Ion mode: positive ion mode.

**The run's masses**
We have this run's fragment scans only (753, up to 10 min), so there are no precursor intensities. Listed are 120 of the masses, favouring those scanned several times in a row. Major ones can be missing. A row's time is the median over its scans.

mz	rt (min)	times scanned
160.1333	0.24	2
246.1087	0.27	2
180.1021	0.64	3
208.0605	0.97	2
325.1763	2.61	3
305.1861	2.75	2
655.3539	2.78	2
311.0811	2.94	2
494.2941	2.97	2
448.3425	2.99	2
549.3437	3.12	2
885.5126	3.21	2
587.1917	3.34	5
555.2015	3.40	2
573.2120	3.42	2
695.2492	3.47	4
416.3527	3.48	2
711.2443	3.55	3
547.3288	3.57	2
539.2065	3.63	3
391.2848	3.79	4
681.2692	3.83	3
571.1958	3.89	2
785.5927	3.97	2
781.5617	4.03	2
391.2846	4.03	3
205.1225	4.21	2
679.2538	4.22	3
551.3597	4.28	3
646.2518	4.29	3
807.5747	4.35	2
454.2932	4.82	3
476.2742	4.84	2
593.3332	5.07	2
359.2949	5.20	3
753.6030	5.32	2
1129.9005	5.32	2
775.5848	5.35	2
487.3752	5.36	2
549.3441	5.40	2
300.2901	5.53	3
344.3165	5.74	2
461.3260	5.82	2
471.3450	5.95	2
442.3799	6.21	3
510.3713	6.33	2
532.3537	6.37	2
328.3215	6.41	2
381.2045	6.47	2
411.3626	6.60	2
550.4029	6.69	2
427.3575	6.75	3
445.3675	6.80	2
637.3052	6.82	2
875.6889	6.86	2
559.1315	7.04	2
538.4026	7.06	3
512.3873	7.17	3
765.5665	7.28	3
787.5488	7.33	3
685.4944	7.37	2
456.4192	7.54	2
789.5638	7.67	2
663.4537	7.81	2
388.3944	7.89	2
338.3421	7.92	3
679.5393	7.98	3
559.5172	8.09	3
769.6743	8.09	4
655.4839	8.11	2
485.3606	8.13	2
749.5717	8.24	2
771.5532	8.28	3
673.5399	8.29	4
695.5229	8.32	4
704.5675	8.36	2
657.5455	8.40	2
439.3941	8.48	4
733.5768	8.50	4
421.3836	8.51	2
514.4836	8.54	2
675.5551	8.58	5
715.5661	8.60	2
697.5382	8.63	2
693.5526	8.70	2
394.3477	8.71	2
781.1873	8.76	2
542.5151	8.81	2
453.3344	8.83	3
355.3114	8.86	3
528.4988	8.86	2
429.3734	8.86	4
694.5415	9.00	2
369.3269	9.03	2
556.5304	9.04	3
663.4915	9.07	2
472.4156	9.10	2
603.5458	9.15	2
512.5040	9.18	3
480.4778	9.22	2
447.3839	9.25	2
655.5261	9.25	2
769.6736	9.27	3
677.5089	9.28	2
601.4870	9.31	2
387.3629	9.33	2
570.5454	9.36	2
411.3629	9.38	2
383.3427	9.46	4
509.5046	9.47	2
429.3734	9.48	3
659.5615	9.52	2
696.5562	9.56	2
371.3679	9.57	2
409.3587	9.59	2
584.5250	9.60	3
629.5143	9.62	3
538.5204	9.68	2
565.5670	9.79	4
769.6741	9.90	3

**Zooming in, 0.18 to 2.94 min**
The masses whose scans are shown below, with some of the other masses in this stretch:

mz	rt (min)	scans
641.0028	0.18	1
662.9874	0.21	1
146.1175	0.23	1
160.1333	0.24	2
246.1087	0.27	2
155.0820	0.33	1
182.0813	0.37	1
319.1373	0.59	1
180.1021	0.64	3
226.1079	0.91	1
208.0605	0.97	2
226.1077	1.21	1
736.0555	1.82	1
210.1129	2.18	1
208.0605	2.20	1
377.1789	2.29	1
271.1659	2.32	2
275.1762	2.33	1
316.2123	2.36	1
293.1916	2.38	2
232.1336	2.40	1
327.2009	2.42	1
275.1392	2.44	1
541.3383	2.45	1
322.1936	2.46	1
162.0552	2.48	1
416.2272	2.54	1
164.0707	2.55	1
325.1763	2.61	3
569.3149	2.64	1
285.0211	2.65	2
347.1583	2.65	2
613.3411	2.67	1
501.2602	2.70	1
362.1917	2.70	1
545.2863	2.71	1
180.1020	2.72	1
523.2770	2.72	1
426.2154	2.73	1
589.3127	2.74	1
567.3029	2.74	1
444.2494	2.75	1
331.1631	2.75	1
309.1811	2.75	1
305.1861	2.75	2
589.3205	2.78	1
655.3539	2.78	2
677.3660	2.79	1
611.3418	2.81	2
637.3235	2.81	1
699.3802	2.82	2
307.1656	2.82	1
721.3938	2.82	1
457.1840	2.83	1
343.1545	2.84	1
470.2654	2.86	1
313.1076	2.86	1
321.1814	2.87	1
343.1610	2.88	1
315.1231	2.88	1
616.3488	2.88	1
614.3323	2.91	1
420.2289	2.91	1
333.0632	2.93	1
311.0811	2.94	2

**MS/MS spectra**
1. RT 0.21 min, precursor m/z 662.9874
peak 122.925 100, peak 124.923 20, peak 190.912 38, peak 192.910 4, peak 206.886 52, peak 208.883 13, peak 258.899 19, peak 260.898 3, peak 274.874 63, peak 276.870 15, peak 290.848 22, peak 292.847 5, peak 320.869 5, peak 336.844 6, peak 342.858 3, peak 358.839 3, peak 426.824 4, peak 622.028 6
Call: Reads as inorganic or metal-containing ion. Confidence 0.80.

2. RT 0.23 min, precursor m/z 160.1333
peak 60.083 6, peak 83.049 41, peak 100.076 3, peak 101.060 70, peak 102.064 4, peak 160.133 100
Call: Peaks explained: 101.060 C5H9O2+, 100.076 C5H10NO+, 83.049 C5H7O+. The ion is C8H18NO2+. Confidence 1.00.

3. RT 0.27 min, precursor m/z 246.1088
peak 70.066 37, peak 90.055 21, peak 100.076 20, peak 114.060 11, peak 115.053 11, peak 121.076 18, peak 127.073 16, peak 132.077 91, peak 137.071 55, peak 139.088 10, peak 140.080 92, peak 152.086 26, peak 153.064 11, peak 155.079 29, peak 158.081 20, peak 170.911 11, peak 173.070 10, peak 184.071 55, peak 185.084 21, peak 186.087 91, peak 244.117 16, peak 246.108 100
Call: Neutral losses: C2H4O2 to 186.087. Low-mass fragments fit 158.081 C7H12NO3+, 137.071 C7H9N2O+, 100.076 C5H10NO+, 90.055 C3H8NO2+. Formula: undetermined. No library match.

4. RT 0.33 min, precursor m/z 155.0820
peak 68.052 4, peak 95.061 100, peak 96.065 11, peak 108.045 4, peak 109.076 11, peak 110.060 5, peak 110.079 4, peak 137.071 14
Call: Assigned product ions: 137.071 C7H9N2O+, 110.060 C6H8NO+, 109.076 C6H9N2+, 95.061 C5H7N2+. C7H11N2O2+; most likely C7H10N2O2 as [M+H]+. No structure assigned. Confidence 0.98.
Ranked candidates for C7H10N2O2 [M+H]+: 3-(1-methylimidazol-4-yl)propanoic acid, Cn1cnc(CCC(=O)O)c1: 0.23; something else: 0.77

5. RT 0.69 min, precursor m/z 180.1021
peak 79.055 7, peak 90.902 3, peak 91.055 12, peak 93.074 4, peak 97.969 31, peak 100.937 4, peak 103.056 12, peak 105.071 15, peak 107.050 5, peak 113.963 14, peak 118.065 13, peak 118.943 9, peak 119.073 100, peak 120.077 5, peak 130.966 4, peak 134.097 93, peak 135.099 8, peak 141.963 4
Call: Neutral losses: CH2O2 to 134.097, C2H5NO2 to 105.071. C10H14NO2+; most likely C10H13NO2 as [M+H]+. No structure assigned. A better scan would help confirm this. Confidence 0.83.

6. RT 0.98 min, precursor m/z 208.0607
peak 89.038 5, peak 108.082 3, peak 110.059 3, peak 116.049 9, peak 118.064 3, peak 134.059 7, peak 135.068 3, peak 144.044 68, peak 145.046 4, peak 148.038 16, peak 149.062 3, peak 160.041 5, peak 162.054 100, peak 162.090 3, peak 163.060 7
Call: Fragment formulas: 162.054 C9H8NO2+, 144.044 C9H6NO+. C10H10NO4+; most likely C10H9NO4 as [M+H]+. No structure assigned. Confidence 0.98. Likely class: Indoles and derivatives.
Ranked candidates for C10H9NO4 [M+H]+: 2-(7-hydroxy-2-oxo-1,3-dihydroindol-3-yl)acetic acid, O=C(O)CC1C(=O)Nc2c(O)cccc21: 0.14; 2-(6-hydroxy-2-oxo-1,3-dihydroindol-3-yl)acetic acid, O=C(O)CC1C(=O)Nc2cc(O)ccc21: 0.05; 2-(5-hydroxy-2-oxo-1,3-dihydroindol-3-yl)acetic acid, O=C(O)CC1C(=O)Nc2ccc(O)cc21 (in silico): 0.03; something else: 0.78

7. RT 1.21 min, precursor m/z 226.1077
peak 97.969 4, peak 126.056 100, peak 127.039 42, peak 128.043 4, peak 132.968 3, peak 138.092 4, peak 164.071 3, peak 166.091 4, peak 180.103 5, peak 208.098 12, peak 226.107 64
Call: Fragments: 127.039 C6H7O3+, 126.056 C6H8NO2+. C11H16NO4+; most likely C11H15NO4 as [M+H]+. No structure assigned. Confidence 0.94.
Ranked candidates for C11H15NO4 [M+H]+: 5-(3-hydroxy-2-methyl-4-oxo-1-pyridinyl)pentanoic acid, Cc1c(O)c(=O)ccn1CCCCC(=O)O: 0.22; something else: 0.78

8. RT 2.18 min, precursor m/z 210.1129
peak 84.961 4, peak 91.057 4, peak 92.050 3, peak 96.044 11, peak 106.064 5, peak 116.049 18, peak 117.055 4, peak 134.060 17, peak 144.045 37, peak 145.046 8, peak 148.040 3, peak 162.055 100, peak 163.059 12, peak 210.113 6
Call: Assigned product ions: 162.055 C9H8NO2+, 144.045 C9H6NO+. The ion is C11H16NO3+. Confidence 0.99.

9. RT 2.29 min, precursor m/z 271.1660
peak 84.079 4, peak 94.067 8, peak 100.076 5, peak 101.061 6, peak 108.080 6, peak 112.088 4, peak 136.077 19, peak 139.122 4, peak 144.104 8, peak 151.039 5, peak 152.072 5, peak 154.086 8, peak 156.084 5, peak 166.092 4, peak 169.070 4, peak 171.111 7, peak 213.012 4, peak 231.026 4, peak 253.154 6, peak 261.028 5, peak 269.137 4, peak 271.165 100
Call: Tentative composition C13H23N2O4+. A better scan would help confirm this.

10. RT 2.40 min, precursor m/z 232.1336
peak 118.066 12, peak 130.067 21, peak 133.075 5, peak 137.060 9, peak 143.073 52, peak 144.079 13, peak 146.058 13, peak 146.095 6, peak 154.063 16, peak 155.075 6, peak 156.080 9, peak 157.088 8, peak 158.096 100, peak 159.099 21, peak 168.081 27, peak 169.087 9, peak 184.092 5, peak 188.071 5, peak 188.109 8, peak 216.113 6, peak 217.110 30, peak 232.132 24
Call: C14H18NO2+; most likely C14H17NO2 as [M+H]+. No structure assigned. Confidence 0.75.

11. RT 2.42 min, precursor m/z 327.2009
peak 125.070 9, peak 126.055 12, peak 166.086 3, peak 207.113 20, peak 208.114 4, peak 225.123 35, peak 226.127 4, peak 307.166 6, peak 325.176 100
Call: Tentative composition C14H31O8+. A better scan would help confirm this. Much of the strong signal is not assigned to this ion.

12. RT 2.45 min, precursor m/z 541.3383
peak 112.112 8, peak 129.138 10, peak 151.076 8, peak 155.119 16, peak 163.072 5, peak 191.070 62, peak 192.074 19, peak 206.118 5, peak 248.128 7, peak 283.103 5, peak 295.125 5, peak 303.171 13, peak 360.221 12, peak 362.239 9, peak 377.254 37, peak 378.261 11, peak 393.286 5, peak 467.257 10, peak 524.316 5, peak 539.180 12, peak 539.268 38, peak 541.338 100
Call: Fragments: 377.254 C20H33N4O3+, 191.070 C11H11O3+. C30H45N4O5+; most likely C30H44N4O5 as [M+H]+. No structure assigned. Confidence 0.92.

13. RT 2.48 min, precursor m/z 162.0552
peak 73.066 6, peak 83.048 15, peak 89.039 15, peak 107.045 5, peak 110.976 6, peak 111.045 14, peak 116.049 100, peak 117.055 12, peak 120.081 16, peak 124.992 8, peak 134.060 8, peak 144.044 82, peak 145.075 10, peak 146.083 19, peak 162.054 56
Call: Neutral losses: H2O to 144.044, CH2O2 to 116.049. Tentative composition C9H8NO2+. This ion alone may not settle the call. Confidence 0.75.

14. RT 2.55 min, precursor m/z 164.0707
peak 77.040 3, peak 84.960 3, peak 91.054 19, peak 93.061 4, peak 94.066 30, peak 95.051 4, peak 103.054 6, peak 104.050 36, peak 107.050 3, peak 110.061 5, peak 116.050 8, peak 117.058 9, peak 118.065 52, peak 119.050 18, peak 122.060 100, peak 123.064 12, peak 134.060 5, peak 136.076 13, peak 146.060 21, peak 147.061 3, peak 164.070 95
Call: Assigned product ions: 122.060 C7H8NO+, 118.065 C8H8N+. C9H10NO2+; most likely C9H9NO2 as [M+H]+. No structure assigned. Confidence 0.96.
Ranked candidates for C9H9NO2 [M+H]+: O=C1CCc2cccc(O)c2N1: 0.25; 5-hydroxy-3,4-dihydro-2(1h)-quinolinone, O=C1CCc2c(O)cccc2N1: 0.11; O=C1CCc2cc(O)ccc2N1: 0.06; something else: 0.58

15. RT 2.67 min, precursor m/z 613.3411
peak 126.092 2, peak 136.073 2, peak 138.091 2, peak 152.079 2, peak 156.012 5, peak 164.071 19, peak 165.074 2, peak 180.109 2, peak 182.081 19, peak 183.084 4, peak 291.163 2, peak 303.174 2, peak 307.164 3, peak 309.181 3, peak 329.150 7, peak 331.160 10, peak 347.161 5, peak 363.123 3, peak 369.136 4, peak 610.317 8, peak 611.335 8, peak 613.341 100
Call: The ion is C26H54NaO14+. This ion alone may not settle the call.

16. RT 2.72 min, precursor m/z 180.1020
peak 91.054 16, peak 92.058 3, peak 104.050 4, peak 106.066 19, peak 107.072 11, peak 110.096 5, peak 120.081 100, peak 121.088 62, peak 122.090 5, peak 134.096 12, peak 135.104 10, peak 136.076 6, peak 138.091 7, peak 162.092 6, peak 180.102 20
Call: Neutral losses: CH2O2 to 134.096, C2H4O2 to 120.081. Fragment formulas: 138.091 C8H12NO+, 136.076 C8H10NO+, 134.096 C9H12N+, 120.081 C8H10N+, 106.066 C7H8N+, 91.054 C7H7+. C10H14NO2+; most likely C10H13NO2 as [M+H]+. No structure assigned. Confidence 0.79. Likely class: Pyridines and derivatives.

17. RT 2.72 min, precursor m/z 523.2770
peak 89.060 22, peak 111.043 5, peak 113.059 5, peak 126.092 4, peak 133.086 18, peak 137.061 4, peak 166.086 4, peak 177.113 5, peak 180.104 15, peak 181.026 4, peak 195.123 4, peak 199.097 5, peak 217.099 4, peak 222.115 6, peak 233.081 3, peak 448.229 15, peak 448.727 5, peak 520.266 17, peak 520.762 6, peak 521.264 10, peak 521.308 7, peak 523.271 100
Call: Low-mass fragments fit 166.086 C9H12NO2+, 133.086 C6H13O3+, 113.059 C6H9O2+, 89.060 C4H9O2+. Formula: undetermined. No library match.

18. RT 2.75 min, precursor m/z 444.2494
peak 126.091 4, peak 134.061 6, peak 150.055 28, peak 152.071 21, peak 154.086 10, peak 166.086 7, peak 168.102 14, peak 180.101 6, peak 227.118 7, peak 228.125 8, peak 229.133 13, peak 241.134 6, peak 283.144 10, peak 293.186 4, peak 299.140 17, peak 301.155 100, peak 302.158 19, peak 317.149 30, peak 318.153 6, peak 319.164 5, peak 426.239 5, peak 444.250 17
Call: Assigned product ions: 317.149 C17H21N2O4+, 301.155 C17H21N2O3+, 150.055 C8H8NO2+. Tentative composition C24H34N3O5+. Confidence 0.76.

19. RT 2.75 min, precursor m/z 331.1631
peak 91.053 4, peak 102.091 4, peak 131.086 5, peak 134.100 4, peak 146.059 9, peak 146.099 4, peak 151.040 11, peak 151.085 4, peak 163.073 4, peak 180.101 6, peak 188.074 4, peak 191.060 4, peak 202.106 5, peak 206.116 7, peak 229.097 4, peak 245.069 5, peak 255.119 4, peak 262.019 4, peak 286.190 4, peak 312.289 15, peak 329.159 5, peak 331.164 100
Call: Fragments: 151.040 C8H7O3+, 146.059 C9H8NO+. Tentative composition C16H24N2NaO4+.

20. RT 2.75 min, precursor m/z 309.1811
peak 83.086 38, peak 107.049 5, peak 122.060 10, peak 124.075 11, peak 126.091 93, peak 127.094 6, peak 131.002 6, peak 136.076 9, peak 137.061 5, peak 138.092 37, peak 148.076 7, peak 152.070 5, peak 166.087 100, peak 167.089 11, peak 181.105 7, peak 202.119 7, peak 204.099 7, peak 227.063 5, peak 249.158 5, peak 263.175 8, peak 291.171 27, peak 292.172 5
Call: Assigned ions: 291.171 C16H23N2O3+, 166.087 C9H12NO2+, 138.092 C8H12NO+, 126.091 C7H12NO+, 124.075 C7H10NO+, 83.086 C6H11+. Best formula C16H24N2O4 as [M+H]+; not identified further.

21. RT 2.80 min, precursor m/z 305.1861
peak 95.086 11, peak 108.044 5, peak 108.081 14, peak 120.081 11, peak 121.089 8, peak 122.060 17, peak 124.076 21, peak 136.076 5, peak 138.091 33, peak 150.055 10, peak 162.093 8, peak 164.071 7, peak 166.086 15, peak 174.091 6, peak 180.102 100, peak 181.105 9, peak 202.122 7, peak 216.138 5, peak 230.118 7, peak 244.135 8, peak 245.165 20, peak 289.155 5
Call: Fragment formulas: 245.165 C15H21N2O+, 180.102 C10H14NO2+, 138.091 C8H12NO+, 124.076 C7H10NO+. The ion is C17H25N2O3+. Confidence 0.98.

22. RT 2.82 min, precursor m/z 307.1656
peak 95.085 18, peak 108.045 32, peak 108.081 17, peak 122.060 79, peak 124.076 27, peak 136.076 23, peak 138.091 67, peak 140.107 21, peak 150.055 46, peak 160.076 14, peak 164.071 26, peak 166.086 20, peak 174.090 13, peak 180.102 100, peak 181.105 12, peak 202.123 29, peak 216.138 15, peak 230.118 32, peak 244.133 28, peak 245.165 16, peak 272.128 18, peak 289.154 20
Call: Fragments: 180.102 C10H14NO2+, 138.091 C8H12NO+, 122.060 C7H8NO+. The ion is C16H23N2O4+. Confidence 0.96.

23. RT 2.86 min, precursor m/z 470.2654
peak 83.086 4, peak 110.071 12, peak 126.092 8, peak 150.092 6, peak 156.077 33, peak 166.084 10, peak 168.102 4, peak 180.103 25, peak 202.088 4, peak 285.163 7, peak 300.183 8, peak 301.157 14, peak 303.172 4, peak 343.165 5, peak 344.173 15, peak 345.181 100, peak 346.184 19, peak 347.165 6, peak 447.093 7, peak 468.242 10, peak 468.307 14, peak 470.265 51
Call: Tentative composition C26H36N3O5+. May be an in-source fragment. Confidence 0.78.

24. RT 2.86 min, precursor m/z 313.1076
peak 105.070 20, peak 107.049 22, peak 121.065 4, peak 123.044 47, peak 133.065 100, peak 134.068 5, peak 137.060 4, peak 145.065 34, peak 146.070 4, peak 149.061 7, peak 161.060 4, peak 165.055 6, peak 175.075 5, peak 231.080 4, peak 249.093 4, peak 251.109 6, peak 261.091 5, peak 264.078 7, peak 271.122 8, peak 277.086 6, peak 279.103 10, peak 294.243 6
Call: Fragments: 149.061 C9H9O2+, 145.065 C10H9O+, 133.065 C9H9O+, 123.044 C7H7O2+, 107.049 C7H7O+, 105.070 C8H9+. The ion is C18H17O5+. Confidence 0.99.

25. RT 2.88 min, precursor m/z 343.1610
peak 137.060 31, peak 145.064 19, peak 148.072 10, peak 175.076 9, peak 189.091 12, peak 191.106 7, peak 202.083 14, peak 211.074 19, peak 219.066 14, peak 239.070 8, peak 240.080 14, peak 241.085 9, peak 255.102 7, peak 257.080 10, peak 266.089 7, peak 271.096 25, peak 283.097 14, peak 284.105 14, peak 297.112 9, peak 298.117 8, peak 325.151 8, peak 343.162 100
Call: Neutral losses: H2O to 325.151. Ranked ion formulas (unconfirmed): C14H23N4O6+, score 0.53. The first would be C14H22N4O6 as [M+H]+. Under C14H23N4O6+: peaks explained: 219.066 C12H11O4+, 202.083 C7H12N3O4+, 189.091 C12H13O2+, 148.072 C4H10N3O3+, 145.064 C10H9O+, 137.060 C8H9O2+. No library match.

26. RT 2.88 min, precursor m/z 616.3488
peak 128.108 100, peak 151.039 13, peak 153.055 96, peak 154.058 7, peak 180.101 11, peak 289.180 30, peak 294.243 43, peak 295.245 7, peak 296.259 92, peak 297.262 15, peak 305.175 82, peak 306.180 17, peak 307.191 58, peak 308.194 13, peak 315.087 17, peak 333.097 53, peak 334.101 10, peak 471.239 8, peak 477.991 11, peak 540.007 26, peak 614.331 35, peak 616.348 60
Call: Low-mass fragments fit 153.055 C8H9O3+, 151.039 C8H7O3+, 128.108 C7H14NO+. Formula: undetermined. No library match.

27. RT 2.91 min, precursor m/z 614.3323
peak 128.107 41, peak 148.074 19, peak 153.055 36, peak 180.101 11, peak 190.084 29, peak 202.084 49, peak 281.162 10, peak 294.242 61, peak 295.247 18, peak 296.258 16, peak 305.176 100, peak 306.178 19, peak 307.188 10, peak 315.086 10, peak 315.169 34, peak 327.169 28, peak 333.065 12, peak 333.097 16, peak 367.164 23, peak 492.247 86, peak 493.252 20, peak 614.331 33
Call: Low-mass fragments fit 153.055 C8H9O3+, 128.107 C7H14NO+. Formula: undetermined. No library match.

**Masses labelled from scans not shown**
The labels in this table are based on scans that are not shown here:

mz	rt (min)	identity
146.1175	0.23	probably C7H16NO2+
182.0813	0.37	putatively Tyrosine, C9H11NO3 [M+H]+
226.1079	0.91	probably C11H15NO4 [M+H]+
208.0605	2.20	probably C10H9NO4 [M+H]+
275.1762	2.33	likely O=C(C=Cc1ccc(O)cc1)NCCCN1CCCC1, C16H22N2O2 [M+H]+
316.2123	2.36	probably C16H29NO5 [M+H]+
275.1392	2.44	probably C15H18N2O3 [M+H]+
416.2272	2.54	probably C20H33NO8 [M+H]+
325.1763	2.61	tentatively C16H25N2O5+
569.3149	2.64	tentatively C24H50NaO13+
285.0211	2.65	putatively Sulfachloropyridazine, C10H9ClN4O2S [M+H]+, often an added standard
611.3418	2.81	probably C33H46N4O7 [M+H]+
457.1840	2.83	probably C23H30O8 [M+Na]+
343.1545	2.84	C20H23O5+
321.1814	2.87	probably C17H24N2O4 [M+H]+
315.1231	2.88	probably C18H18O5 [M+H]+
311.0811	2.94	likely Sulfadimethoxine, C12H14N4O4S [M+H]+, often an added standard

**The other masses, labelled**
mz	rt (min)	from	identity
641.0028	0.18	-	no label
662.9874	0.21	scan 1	probably an inorganic or metal-containing ion
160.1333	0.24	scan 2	C8H18NO2+
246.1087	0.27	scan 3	no label
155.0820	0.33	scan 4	probably C7H10N2O2 [M+H]+
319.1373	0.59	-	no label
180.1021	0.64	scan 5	probably C10H13NO2 [M+H]+
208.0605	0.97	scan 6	probably C10H9NO4 [M+H]+
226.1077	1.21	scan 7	probably C11H15NO4 [M+H]+
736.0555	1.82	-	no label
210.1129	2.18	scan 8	C11H16NO3+
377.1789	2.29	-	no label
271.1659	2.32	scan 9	tentatively C13H23N2O4+
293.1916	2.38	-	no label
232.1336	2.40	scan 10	probably C14H17NO2 [M+H]+
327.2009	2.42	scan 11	tentatively C14H31O8+ (the spectrum may be mixed)
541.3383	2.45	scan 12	probably C30H44N4O5 [M+H]+
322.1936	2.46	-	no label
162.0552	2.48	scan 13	tentatively C9H8NO2+
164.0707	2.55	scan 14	probably C9H9NO2 [M+H]+
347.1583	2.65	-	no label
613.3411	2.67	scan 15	probably C26H54NaO14+
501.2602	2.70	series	likely an ethoxylated polymer, one of a series with steps of C2H4O
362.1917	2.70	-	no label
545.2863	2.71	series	likely an ethoxylated polymer, one of a series with steps of C2H4O
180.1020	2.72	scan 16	probably C10H13NO2 [M+H]+
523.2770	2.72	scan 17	no label
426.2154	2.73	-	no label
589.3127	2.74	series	likely an ethoxylated polymer, one of a series with steps of C2H4O
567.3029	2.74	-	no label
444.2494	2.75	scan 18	tentatively C24H34N3O5+
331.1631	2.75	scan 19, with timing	probably [M+Na]+ of the molecule that gives 309.1811 (C16H24N2O4)
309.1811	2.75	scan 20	probably C16H24N2O4 [M+H]+
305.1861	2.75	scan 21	C17H25N2O3+
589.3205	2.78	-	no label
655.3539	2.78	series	likely an ethoxylated polymer, one of a series with steps of C2H4O
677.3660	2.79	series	likely an ethoxylated polymer, one of a series with steps of C2H4O
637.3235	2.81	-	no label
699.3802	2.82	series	likely an ethoxylated polymer, one of a series with steps of C2H4O
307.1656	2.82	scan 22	C16H23N2O4+
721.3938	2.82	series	likely an ethoxylated polymer, one of a series with steps of C2H4O
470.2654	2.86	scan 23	tentatively C26H36N3O5+
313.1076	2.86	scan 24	C18H17O5+
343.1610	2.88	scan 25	no label
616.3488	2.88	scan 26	no label
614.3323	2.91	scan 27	no label
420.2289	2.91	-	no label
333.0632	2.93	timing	probably [M+Na]+ of the molecule that gives 311.0811 (likely Sulfadimethoxine), often an added standard

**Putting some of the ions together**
- At 2.75 min, 2 masses probably come from one molecule, C16H24N2O4: 309.1811 [M+H]+ and 331.1631 [M+Na]+.
- At 2.94 min, 2 masses probably come from one molecule, likely Sulfadimethoxine (C12H14N4O4S), often an added standard: 311.0811 [M+H]+ and 333.0632 [M+Na]+.